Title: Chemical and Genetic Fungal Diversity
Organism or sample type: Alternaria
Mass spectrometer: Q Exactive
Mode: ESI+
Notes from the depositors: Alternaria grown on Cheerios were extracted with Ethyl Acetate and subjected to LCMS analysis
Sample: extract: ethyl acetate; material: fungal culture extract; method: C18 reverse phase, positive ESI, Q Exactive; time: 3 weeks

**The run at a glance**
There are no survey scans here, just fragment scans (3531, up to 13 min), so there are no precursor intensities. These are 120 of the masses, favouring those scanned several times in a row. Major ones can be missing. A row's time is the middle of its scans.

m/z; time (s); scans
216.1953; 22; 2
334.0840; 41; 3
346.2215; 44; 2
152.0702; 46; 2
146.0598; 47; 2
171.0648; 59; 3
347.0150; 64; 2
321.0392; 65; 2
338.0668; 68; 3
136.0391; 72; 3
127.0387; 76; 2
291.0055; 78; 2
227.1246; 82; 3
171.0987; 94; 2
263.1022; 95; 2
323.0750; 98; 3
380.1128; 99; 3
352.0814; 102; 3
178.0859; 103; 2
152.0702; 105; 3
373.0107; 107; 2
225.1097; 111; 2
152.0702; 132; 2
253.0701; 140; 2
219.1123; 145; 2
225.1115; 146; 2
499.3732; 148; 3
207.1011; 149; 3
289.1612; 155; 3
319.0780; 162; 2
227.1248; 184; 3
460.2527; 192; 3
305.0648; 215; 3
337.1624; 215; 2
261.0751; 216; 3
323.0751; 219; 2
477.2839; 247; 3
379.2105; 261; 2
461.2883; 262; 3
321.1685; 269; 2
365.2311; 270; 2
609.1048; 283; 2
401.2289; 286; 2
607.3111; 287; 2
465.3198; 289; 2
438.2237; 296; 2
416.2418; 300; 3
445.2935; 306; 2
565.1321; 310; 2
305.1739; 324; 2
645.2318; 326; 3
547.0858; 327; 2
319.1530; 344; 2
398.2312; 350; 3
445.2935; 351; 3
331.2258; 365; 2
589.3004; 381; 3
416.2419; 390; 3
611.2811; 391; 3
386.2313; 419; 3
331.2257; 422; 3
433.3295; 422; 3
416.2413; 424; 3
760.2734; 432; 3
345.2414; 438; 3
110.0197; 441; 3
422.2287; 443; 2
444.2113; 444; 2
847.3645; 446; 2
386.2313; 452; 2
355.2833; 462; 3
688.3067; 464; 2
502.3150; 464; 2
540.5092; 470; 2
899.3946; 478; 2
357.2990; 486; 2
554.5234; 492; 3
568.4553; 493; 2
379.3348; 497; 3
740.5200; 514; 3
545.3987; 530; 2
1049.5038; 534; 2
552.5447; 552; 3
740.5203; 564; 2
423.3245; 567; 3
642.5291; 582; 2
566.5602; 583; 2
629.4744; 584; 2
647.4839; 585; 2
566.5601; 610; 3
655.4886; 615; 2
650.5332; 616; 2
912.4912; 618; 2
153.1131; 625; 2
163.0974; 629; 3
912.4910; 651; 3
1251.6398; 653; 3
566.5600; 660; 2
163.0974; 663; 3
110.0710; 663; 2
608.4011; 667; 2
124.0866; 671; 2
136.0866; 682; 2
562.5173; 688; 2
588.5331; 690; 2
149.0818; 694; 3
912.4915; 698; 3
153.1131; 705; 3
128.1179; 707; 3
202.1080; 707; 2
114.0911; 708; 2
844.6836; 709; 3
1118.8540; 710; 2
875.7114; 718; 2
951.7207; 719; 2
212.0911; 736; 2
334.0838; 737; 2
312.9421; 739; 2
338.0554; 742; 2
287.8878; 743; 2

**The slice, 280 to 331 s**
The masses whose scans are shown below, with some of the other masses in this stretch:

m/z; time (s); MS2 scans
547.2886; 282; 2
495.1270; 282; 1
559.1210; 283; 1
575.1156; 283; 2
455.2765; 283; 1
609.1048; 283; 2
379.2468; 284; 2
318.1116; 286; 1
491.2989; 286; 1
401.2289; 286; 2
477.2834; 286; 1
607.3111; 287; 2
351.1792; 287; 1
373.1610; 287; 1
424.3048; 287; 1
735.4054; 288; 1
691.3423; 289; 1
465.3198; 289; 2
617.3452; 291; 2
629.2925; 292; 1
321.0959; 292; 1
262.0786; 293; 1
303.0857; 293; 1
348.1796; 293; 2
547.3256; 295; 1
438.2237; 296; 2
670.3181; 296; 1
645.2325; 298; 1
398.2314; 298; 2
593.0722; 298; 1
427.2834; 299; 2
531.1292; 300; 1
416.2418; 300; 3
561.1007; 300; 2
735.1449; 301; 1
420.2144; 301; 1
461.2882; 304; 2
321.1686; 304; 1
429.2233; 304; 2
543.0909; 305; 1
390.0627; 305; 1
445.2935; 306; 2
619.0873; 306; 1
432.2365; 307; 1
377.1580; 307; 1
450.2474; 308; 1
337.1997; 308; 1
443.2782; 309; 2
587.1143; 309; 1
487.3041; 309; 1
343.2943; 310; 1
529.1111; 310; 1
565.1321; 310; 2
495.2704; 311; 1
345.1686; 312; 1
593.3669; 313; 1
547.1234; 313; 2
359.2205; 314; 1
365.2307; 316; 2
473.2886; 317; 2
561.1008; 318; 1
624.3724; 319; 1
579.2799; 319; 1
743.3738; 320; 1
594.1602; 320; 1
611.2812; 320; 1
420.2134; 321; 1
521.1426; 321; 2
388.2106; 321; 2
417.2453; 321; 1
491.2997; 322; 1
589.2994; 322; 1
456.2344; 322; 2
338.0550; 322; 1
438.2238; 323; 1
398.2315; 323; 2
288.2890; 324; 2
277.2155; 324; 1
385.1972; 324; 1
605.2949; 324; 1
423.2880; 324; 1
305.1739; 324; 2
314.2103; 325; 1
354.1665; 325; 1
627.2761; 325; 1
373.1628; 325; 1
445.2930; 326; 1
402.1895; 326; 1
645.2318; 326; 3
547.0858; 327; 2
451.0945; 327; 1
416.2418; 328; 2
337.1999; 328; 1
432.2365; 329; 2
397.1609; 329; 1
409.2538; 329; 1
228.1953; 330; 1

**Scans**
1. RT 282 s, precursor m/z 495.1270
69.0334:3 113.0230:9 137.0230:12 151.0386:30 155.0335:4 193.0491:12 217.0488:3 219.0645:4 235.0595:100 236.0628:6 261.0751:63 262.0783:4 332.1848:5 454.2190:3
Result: C26H23O10+; most likely C26H22O10 as [M+H]+. No structure assigned. Class: Phenols.
Fragment ions:
261.0751 C14H13O5+
235.0595 C12H11O5+
193.0491 C10H9O4+
151.0386 C8H7O3+
137.0230 C7H5O3+
113.0230 C5H5O3+

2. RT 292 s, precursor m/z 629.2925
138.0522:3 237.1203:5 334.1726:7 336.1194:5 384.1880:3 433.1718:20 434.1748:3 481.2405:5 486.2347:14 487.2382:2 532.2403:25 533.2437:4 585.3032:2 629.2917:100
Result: C33H42N4NaO7+; most likely C33H42N4O7 as [M+Na]+. No structure assigned. Class: Carboxylic acids and derivatives.
Fragment ions:
629.2917 C33H42N4NaO7+ (precursor)
585.3032 C32H42N4NaO5+
532.2403 C28H35N3NaO6+
486.2347 C27H33N3NaO4+
481.2405 C24H34N4NaO5+
384.1880 C19H27N3NaO4+
336.1194 C18H19NNaO4+
334.1726 C15H25N3NaO4+
237.1203 C10H18N2NaO3+
138.0522 C5H9NNaO2+

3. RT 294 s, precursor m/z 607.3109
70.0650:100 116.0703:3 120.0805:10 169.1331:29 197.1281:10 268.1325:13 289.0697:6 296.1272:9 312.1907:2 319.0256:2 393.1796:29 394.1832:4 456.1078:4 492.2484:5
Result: C33H43N4O7+; most likely C33H42N4O7 as [M+H]+. No structure assigned. Another ion of the same compound would help confirm this.
Fragment ions:
492.2484 C28H34N3O5+
393.1796 C23H25N2O4+
296.1272 C18H18NO3+
289.0697 C15H13O6+
268.1325 C17H18NO2+
197.1281 C10H17N2O2+
169.1331 C9H17N2O+
120.0805 C8H10N+
70.0650 C4H8N+

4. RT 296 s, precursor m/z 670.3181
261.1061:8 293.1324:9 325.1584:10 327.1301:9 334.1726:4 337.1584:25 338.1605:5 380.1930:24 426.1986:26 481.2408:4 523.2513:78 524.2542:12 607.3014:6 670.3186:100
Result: Ion formula probably C35H45N5NaO7+.
Fragment ions:
670.3186 C35H45N5NaO7+ (precursor)
523.2513 C26H36N4NaO6+
481.2408 C24H34N4NaO5+
337.1584 C25H21O+
334.1726 C15H25N3NaO4+
325.1584 C24H21O+
293.1324 C23H17+
261.1061 C8H15N5O5+•

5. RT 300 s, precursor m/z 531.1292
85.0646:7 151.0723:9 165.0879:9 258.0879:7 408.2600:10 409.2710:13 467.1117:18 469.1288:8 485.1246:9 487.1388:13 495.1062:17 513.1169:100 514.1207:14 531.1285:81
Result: C29H23O10+; most likely C29H22O10 as [M+H]+. No structure assigned.
Fragment ions:
531.1285 C29H23O10+ (precursor)
513.1169 C29H21O9+
495.1062 C29H19O8+
487.1388 C28H23O8+
467.1117 C28H19O7+
85.0646 C5H9O+

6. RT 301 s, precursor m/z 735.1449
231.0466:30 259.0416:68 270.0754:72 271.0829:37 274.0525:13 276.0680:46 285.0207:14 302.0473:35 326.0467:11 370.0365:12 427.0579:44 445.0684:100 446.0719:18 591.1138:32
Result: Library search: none. Formula candidates: C29H36ClN2O16S+, score 0.11.

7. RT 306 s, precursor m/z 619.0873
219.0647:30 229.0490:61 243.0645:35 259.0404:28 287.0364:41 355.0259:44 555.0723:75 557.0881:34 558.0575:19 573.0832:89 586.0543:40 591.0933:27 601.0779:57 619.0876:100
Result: Best formula C20H24F2N2O16S as [M+H]+; not identified further.
Fragment ions:
619.0876 C20H25F2N2O16S+ (precursor)
601.0779 C20H23F2N2O15S+
591.0933 C19H25F2N2O15S+
586.0543 C19H20F2N2O15S+•
573.0832 C19H23F2N2O14S+
558.0575 C18H20F2N2O14S+•
557.0881 C19H23F2N2O13S+
555.0723 C19H21F2N2O13S+

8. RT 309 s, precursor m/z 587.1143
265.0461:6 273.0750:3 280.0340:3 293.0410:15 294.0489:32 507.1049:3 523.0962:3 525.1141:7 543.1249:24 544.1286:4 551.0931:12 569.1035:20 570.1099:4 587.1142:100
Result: C29H24NaO12+; most likely C29H24O12 as [M+Na]+. No structure assigned.
Fragment ions:
587.1142 C29H24NaO12+ (precursor)
570.1099 C29H23NaO11+•
569.1035 C29H22NaO11+
543.1249 C28H24NaO10+
525.1141 C28H22NaO9+
507.1049 C28H20NaO8+
294.0489 C15H11NaO5+•
293.0410 C15H10NaO5+
273.0750 C15H13O5+
265.0461 C14H10NaO4+

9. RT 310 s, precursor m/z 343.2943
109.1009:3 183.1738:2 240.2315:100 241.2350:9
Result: The ion is C19H39N2O3+.
Fragment ions:
240.2315 C15H30NO+

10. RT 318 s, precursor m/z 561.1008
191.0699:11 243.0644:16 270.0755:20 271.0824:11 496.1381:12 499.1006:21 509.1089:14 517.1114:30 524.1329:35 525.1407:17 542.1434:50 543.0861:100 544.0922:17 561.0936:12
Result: C29H21O12+; most likely C29H20O12 as [M+H]+. No structure assigned.

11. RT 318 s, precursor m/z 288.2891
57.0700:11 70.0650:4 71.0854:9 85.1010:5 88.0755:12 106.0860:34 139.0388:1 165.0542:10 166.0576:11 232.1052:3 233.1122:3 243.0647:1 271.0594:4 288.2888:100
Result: The ion is C17H38NO2+.
Fragment ions:
288.2888 C17H38NO2+ (precursor)
106.0860 C4H12NO2+
88.0755 C4H10NO+
85.1010 C6H13+
71.0854 C5H11+
70.0650 C4H8N+
57.0700 C4H9+

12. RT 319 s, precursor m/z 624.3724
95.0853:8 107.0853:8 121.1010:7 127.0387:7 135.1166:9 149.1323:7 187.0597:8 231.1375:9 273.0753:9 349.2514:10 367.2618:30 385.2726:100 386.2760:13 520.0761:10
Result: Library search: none. Formula candidates: C33H54NO10+, score 0.61. The first would be C33H50O10 as [M+NH4]+. Under C33H54NO10+: assigned ions: 385.2726 C25H37O3+, 367.2618 C25H35O2+, 273.0753 C15H13O5+, 231.1375 C15H19O2+, 187.0597 C8H11O5+, 149.1323 C11H17+, 135.1166 C10H15+, 127.0387 C6H7O3+, 121.1010 C9H13+, 107.0853 C8H11+, 95.0853 C7H11+.

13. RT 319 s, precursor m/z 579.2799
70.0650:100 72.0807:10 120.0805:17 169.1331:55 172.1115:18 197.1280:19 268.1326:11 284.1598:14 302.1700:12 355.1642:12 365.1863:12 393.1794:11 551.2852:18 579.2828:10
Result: C31H39N4O7+; most likely C31H38N4O7 as [M+H]+. No structure assigned.
Fragment ions:
579.2828 C31H39N4O7+ (precursor)
551.2852 C30H39N4O6+
393.1794 C23H25N2O4+
365.1863 C22H25N2O3+
355.1642 C20H23N2O4+
302.1700 C13H24N3O5+
284.1598 C13H22N3O4+
268.1326 C17H18NO2+
197.1280 C10H17N2O2+
172.1115 C12H14N+
169.1331 C9H17N2O+
120.0805 C8H10N+
72.0807 C4H10N+
70.0650 C4H8N+

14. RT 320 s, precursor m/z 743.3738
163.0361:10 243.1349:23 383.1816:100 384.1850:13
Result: Ion formula probably C42H56NaO10+.
Fragment ions:
383.1816 C21H28NaO5+
243.1349 C14H20NaO2+
163.0361 C7H8NaO3+

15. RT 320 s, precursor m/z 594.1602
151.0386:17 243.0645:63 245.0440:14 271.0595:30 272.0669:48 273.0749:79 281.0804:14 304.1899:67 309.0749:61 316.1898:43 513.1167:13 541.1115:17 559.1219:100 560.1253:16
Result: C30H28NO12+; most likely C30H24O12 as [M+NH4]+. No structure assigned.
Fragment ions:
559.1219 C30H23O11+
541.1115 C30H21O10+
513.1167 C29H21O9+
309.0749 C18H13O5+
281.0804 C17H13O4+
273.0749 C15H13O5+
272.0669 C15H12O5+•
271.0595 C15H11O5+
245.0440 C13H9O5+
243.0645 C14H11O4+
151.0386 C8H7O3+

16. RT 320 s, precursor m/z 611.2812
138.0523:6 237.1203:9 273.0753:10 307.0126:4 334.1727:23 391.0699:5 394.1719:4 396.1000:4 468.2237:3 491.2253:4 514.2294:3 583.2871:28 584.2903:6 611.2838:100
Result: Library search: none. Formula: undetermined. Mass differences fit CO to 583.2871.

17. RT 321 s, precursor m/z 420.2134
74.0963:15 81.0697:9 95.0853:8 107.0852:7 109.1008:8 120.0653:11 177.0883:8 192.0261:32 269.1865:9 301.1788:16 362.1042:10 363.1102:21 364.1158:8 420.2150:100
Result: C24H31NNaO4+; most likely C24H31NO4 as [M+Na]+. No structure assigned.
Fragment ions:
420.2150 C24H31NNaO4+ (precursor)
301.1788 C19H25O3+
269.1865 C17H26NaO+
192.0261 C7H7NNaO4+
177.0883 C9H14NaO2+
120.0653 C4H10NO3+
109.1008 C8H13+
107.0852 C8H11+
95.0853 C7H11+
81.0697 C6H9+
74.0963 C4H12N+

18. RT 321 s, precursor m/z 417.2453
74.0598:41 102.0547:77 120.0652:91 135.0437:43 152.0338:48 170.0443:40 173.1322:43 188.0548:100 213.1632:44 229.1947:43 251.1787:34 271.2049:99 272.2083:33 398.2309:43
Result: C24H34NO5+; most likely C24H33NO5 as [M+H]+. No structure assigned. What was isolated is the M+1 isotope of that ion.

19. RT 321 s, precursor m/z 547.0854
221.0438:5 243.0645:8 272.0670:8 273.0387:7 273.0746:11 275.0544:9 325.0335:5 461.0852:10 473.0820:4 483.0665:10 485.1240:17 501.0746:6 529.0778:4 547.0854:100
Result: C28H19O12+; most likely C28H18O12 as [M+H]+. No structure assigned.
Fragment ions:
547.0854 C28H19O12+ (precursor)
461.0852 C25H17O9+
325.0335 C17H9O7+
275.0544 C14H11O6+
273.0387 C14H9O6+
272.0670 C15H12O5+•
243.0645 C14H11O4+
221.0438 C11H9O5+

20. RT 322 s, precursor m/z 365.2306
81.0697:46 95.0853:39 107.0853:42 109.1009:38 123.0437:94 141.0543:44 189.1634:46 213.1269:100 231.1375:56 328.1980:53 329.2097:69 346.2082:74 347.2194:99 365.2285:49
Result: C21H33O5+; most likely C21H32O5 as [M+H]+. No structure assigned.
Fragment ions:
365.2285 C21H33O5+ (precursor)
329.2097 C21H29O3+
231.1375 C15H19O2+
189.1634 C14H21+
141.0543 C7H9O3+
123.0437 C7H7O2+
109.1009 C8H13+
107.0853 C8H11+
95.0853 C7H11+
81.0697 C6H9+

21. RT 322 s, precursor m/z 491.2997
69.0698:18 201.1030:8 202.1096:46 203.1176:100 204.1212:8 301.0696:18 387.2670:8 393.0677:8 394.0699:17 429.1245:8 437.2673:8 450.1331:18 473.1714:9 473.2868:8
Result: The ion is C28H43O7+. A better scan would help confirm this. Much of the strong signal is not assigned to this ion.

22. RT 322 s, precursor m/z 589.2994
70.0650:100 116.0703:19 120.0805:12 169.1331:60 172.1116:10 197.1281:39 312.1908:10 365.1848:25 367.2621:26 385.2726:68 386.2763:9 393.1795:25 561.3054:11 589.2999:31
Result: C33H41N4O6+; most likely C33H40N4O6 as [M+H]+. No structure assigned. Class: Peptidomimetics. A better scan would help confirm this.
Fragment ions:
589.2999 C33H41N4O6+ (precursor)
561.3054 C32H41N4O5+
393.1795 C23H25N2O4+
385.2726 C25H37O3+
367.2621 C25H35O2+
365.1848 C22H25N2O3+
312.1908 C15H26N3O4+
197.1281 C10H17N2O2+
172.1116 C12H14N+
169.1331 C9H17N2O+
120.0805 C8H10N+
116.0703 C5H10NO2+
70.0650 C4H8N+
Candidates for C33H40N4O6 [M+H]+, with the chance of each:
CC(C)C1NC(=O)C2CCCN2C(=O)C(Cc2ccccc2)NC(=O)C(Cc2ccccc2)OC(=O)C2CCCN2C1=O (in silico): 0.17
other: 0.83

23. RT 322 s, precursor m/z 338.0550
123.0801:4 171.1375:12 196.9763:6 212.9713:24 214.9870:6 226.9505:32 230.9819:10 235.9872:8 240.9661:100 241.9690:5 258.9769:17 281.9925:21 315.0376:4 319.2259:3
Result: Reads as inorganic or metal-containing ion.

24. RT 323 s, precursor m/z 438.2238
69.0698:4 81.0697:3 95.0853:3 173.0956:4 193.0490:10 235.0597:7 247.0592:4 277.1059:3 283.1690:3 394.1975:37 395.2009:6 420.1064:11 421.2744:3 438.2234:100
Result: C24H33NNaO5+; most likely C24H33NO5 as [M+Na]+. No structure assigned. A better scan would help confirm this.
Fragment ions:
438.2234 C24H33NNaO5+ (precursor)
394.1975 C22H29NNaO4+
283.1690 C19H23O2+
277.1059 C15H17O5+
247.0592 C13H11O5+
235.0597 C12H11O5+
193.0490 C10H9O4+
173.0956 C12H13O+
95.0853 C7H11+
81.0697 C6H9+
69.0698 C5H9+

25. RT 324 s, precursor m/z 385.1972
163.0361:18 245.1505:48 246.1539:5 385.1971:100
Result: C21H30NaO5+; most likely C21H30O5 as [M+Na]+. No structure assigned.
Fragment ions:
385.1971 C21H30NaO5+ (precursor)
245.1505 C14H22NaO2+
163.0361 C7H8NaO3+
Candidates for C21H30O5 [M+Na]+, with the chance of each:
Talarolutin A, CC1CC(=O)C2=C(O1)OC1(C)CCC3C(C)(C)C(O)CC(=O)C3(C)C1C2: 0.06
CC1CC(=O)C2=C(O1)OC1(C)CCC3(O)C(C)(C)CCC(=O)C3(C)C1C2: 0.04
other: 0.90

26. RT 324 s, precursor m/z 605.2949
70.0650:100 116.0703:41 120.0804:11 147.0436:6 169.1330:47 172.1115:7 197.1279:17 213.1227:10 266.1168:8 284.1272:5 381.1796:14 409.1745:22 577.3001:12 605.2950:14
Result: C33H41N4O7+; most likely C33H40N4O7 as [M+H]+. No structure assigned. Class: Peptidomimetics.
Fragment ions:
605.2950 C33H41N4O7+ (precursor)
577.3001 C32H41N4O6+
409.1745 C23H25N2O5+
381.1796 C22H25N2O4+
284.1272 C17H18NO3+
266.1168 C17H16NO2+
213.1227 C10H17N2O3+
197.1279 C10H17N2O2+
172.1115 C12H14N+
169.1330 C9H17N2O+
147.0436 C9H7O2+
120.0804 C8H10N+
116.0703 C5H10NO2+
70.0650 C4H8N+

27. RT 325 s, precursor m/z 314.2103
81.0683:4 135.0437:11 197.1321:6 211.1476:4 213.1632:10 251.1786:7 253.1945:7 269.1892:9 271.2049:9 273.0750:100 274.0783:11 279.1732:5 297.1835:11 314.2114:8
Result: Ion formula probably C20H28NO2+. Much of the strong signal is not assigned to this ion.

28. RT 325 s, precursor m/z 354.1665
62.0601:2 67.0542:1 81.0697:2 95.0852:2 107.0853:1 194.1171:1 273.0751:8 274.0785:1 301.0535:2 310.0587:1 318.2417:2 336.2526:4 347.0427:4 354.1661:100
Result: Ion formula probably C19H25NNaO4+.

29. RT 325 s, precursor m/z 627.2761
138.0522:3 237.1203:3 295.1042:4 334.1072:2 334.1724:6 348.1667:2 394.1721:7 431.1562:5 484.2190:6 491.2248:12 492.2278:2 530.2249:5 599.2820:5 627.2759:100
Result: Comes out with scan 26, and together they fit one molecule, C33H40N4O7, as [M+H]+ there and [M+Na]+ here. That would make the ion C33H40N4NaO7+.
Fragment ions:
627.2759 C33H40N4NaO7+ (precursor)
599.2820 C32H40N4NaO6+
530.2249 C28H33N3NaO6+
491.2248 C25H32N4NaO5+
484.2190 C27H31N3NaO4+
394.1721 C20H25N3NaO4+
348.1667 C19H23N3NaO2+
334.1724 C15H25N3NaO4+
334.1072 C20H16NO4+
295.1042 C15H16N2NaO3+
237.1203 C10H18N2NaO3+
138.0522 C5H9NNaO2+

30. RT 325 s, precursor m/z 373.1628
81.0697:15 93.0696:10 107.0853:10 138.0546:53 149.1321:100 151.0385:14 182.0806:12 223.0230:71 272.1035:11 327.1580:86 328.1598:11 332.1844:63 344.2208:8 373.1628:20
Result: Ion formula probably C21H25O6+. A better scan would help confirm this.
Fragment ions:
373.1628 C21H25O6+ (precursor)
327.1580 C20H23O4+
272.1035 C16H16O4+•
223.0230 C10H7O6+
151.0385 C8H7O3+
149.1321 C11H17+
107.0853 C8H11+
93.0696 C7H9+
81.0697 C6H9+

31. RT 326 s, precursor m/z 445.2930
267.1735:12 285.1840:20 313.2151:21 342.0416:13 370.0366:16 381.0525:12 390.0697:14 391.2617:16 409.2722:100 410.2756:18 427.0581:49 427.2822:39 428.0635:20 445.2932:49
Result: C27H41O5+; most likely C27H40O5 as [M+H]+. No structure assigned.
Fragment ions:
445.2932 C27H41O5+ (precursor)
427.2822 C27H39O4+
409.2722 C27H37O3+
391.2617 C27H35O2+
313.2151 C21H29O2+
285.1840 C19H25O2+
267.1735 C19H23O+

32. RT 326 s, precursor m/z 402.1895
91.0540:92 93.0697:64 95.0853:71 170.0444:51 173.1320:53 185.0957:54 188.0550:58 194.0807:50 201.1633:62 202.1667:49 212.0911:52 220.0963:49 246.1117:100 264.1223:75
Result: Ion formula probably C22H28NO6+.
Fragment ions:
264.1223 C14H18NO4+
246.1117 C14H16NO3+
220.0963 C12H14NO3+
212.0911 C10H14NO4+
201.1633 C15H21+
194.0807 C10H12NO3+
188.0550 C7H10NO5+
185.0957 C13H13O+
173.1320 C13H17+
170.0444 C7H8NO4+
95.0853 C7H11+
93.0697 C7H9+
91.0540 C7H7+
Candidates for C22H27NO6 [M+H]+, with the chance of each:
Tirandalydigin, CC(C=CC(O)=C1C(=O)CNC1=O)=CC(C)C1OC2(C)OC(C=CC23CO3)C1C: 0.19
other: 0.81

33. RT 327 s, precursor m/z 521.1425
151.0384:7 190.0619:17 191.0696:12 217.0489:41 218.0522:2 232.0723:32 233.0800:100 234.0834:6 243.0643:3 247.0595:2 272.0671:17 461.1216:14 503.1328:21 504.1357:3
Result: C28H25O10+; most likely C28H24O10 as [M+H]+. No structure assigned.
Fragment ions:
503.1328 C28H23O9+
461.1216 C26H21O8+
272.0671 C15H12O5+•
233.0800 C13H13O4+
232.0723 C13H12O4+•
217.0489 C12H9O4+
191.0696 C11H11O3+
190.0619 C11H10O3+•
151.0384 C8H7O3+

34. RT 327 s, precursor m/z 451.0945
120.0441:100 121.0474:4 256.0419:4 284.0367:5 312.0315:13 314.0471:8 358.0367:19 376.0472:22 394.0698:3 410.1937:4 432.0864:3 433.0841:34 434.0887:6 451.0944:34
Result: C23H19N2O6S+; most likely C23H18N2O6S as [M+H]+. No structure assigned.
Fragment ions:
451.0944 C23H19N2O6S+ (precursor)
433.0841 C23H17N2O5S+
358.0367 C17H12NO6S+
314.0471 C16H12NO4S+
312.0315 C16H10NO4S+
284.0367 C15H10NO3S+
120.0441 C7H6NO+

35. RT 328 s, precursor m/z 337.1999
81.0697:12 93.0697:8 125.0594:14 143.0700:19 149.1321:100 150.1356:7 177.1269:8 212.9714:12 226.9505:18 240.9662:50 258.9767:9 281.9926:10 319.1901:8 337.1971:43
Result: C19H29O5+; most likely C19H28O5 as [M+H]+. No structure assigned.
Fragment ions:
337.1971 C19H29O5+ (precursor)
319.1901 C19H27O4+
177.1269 C12H17O+
149.1321 C11H17+
143.0700 C7H11O3+
125.0594 C7H9O2+
93.0697 C7H9+
81.0697 C6H9+

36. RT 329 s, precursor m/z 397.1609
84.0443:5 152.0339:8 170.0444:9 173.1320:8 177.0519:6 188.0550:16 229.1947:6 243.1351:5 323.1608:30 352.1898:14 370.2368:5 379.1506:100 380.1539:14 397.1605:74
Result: C21H26NaO6+; most likely C21H26O6 as [M+Na]+. No structure assigned.
Fragment ions:
397.1605 C21H26NaO6+ (precursor)
379.1506 C21H24NaO5+
323.1608 C19H24NaO3+
243.1351 C14H20NaO2+
229.1947 C17H25+
177.0519 C8H10NaO3+
173.1320 C13H17+

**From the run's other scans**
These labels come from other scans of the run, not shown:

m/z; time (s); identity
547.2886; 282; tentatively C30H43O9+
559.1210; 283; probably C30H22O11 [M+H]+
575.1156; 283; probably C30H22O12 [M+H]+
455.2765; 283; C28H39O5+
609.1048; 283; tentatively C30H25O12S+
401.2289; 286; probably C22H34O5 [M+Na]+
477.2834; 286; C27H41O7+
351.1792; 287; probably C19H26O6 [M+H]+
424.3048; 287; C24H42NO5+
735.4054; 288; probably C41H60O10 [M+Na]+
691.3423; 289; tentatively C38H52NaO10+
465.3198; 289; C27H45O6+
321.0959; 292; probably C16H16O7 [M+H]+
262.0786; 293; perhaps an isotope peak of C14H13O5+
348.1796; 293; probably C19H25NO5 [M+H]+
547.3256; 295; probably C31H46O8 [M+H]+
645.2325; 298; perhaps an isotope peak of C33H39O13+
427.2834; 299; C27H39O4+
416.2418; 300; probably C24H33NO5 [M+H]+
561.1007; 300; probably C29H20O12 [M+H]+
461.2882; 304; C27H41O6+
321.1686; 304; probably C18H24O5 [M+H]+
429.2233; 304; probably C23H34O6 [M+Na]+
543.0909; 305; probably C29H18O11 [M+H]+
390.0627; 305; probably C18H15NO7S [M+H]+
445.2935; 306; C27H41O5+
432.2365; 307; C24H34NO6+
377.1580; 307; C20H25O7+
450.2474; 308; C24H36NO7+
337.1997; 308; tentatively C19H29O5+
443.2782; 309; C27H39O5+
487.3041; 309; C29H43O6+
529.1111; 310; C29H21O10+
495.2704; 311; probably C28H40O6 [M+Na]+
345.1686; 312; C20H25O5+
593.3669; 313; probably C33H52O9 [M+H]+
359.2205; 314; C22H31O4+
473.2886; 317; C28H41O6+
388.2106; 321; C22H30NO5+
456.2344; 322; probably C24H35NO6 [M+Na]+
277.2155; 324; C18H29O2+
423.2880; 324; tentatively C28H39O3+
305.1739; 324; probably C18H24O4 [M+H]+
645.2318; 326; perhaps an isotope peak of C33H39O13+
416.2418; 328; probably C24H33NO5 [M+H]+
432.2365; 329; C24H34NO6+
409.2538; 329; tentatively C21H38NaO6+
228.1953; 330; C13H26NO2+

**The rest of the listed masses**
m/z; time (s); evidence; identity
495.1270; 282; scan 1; probably C26H22O10 [M+H]+
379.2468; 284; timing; probably [M+H]+ of the molecule that gives 401.2289 (C22H34O5)
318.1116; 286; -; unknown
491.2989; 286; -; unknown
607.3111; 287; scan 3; probably C33H42N4O7 [M+H]+
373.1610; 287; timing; probably [M+Na]+ of the molecule that gives 351.1792 (C19H26O6)
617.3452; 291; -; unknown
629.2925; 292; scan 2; probably C33H42N4O7 [M+Na]+
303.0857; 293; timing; probably [M+H-H2O]+ of the molecule that gives 321.0959 (C16H16O7)
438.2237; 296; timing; probably [M+Na]+ of the molecule that gives 416.2418 (C24H33NO5)
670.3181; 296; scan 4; tentatively C35H45N5NaO7+
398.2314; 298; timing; probably [M+H-H2O]+ of the molecule that gives 416.2418 (C24H33NO5)
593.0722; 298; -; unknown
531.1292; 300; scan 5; probably C29H22O10 [M+H]+
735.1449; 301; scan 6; unknown
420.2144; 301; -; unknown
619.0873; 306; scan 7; probably C20H24F2N2O16S [M+H]+
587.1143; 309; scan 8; probably C29H24O12 [M+Na]+
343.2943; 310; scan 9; C19H39N2O3+
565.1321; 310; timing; probably [M+H]+ of the molecule that gives 587.1143 (C29H24O12)
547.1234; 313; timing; probably [M+H-H2O]+ of the molecule that gives 587.1143 (C29H24O12)
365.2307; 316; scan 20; probably C21H32O5 [M+H]+
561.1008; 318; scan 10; probably C29H20O12 [M+H]+
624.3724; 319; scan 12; unknown
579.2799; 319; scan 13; probably C31H38N4O7 [M+H]+
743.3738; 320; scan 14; tentatively C42H56NaO10+
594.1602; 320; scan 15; probably C30H24O12 [M+NH4]+
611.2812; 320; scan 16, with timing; probably [M+Na]+ of the molecule that gives 589.2994 (C33H40N4O6)
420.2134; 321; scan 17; probably C24H31NO4 [M+Na]+
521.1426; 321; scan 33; probably C28H24O10 [M+H]+
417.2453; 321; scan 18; perhaps an isotope peak of C24H34NO5+
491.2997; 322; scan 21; probably C28H43O7+ (the spectrum may be mixed)
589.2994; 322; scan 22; probably C33H40N4O6 [M+H]+
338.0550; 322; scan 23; probably an inorganic or metal-containing ion
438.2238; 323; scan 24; probably C24H33NO5 [M+Na]+
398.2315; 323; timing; probably [M+H-H2O]+ of the molecule that gives 416.2418 (C24H33NO5)
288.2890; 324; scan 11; C17H38NO2+
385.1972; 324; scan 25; probably C21H30O5 [M+Na]+
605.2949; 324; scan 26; probably C33H40N4O7 [M+H]+
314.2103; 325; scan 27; tentatively C20H28NO2+ (the spectrum may be mixed)
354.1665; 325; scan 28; tentatively C19H25NNaO4+
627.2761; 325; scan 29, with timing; probably [M+Na]+ of the molecule that gives 605.2949 (C33H40N4O7)
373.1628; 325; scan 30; tentatively C21H25O6+
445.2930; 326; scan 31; probably C27H40O5 [M+H]+
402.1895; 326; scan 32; tentatively C22H28NO6+
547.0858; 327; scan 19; probably C28H18O12 [M+H]+
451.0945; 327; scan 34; probably C23H18N2O6S [M+H]+
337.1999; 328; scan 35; probably C19H28O5 [M+H]+
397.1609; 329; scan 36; probably C21H26O6 [M+Na]+

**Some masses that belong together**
- At 286 s, 2 masses probably come from one molecule, C22H34O5: 401.2289 [M+Na]+ and 379.2468 [M+H]+.
- At 287 s, 2 masses probably come from one molecule, C19H26O6: 351.1792 [M+H]+ and 373.1610 [M+Na]+.
- At 292 s, 2 masses probably come from one molecule, C16H16O7: 321.0959 [M+H]+ and 303.0857 [M+H-H2O]+.
- At 300 s, 3 masses probably come from one molecule, C24H33NO5: 416.2418 [M+H]+, 438.2237 [M+Na]+ and 398.2314 [M+H-H2O]+.
- At 309 s, 3 masses probably come from one molecule, C29H24O12: 587.1143 [M+Na]+, 565.1321 [M+H]+ and 547.1234 [M+H-H2O]+.
- At 322 s, 2 masses probably come from one molecule, C33H40N4O6: 589.2994 [M+H]+ and 611.2812 [M+Na]+.
- At 324 s, 2 masses probably come from one molecule, C33H40N4O7: 605.2949 [M+H]+ and 627.2761 [M+Na]+.
- At 328 s, 2 masses probably come from one molecule, C24H33NO5: 416.2418 [M+H]+ and 398.2315 [M+H-H2O]+.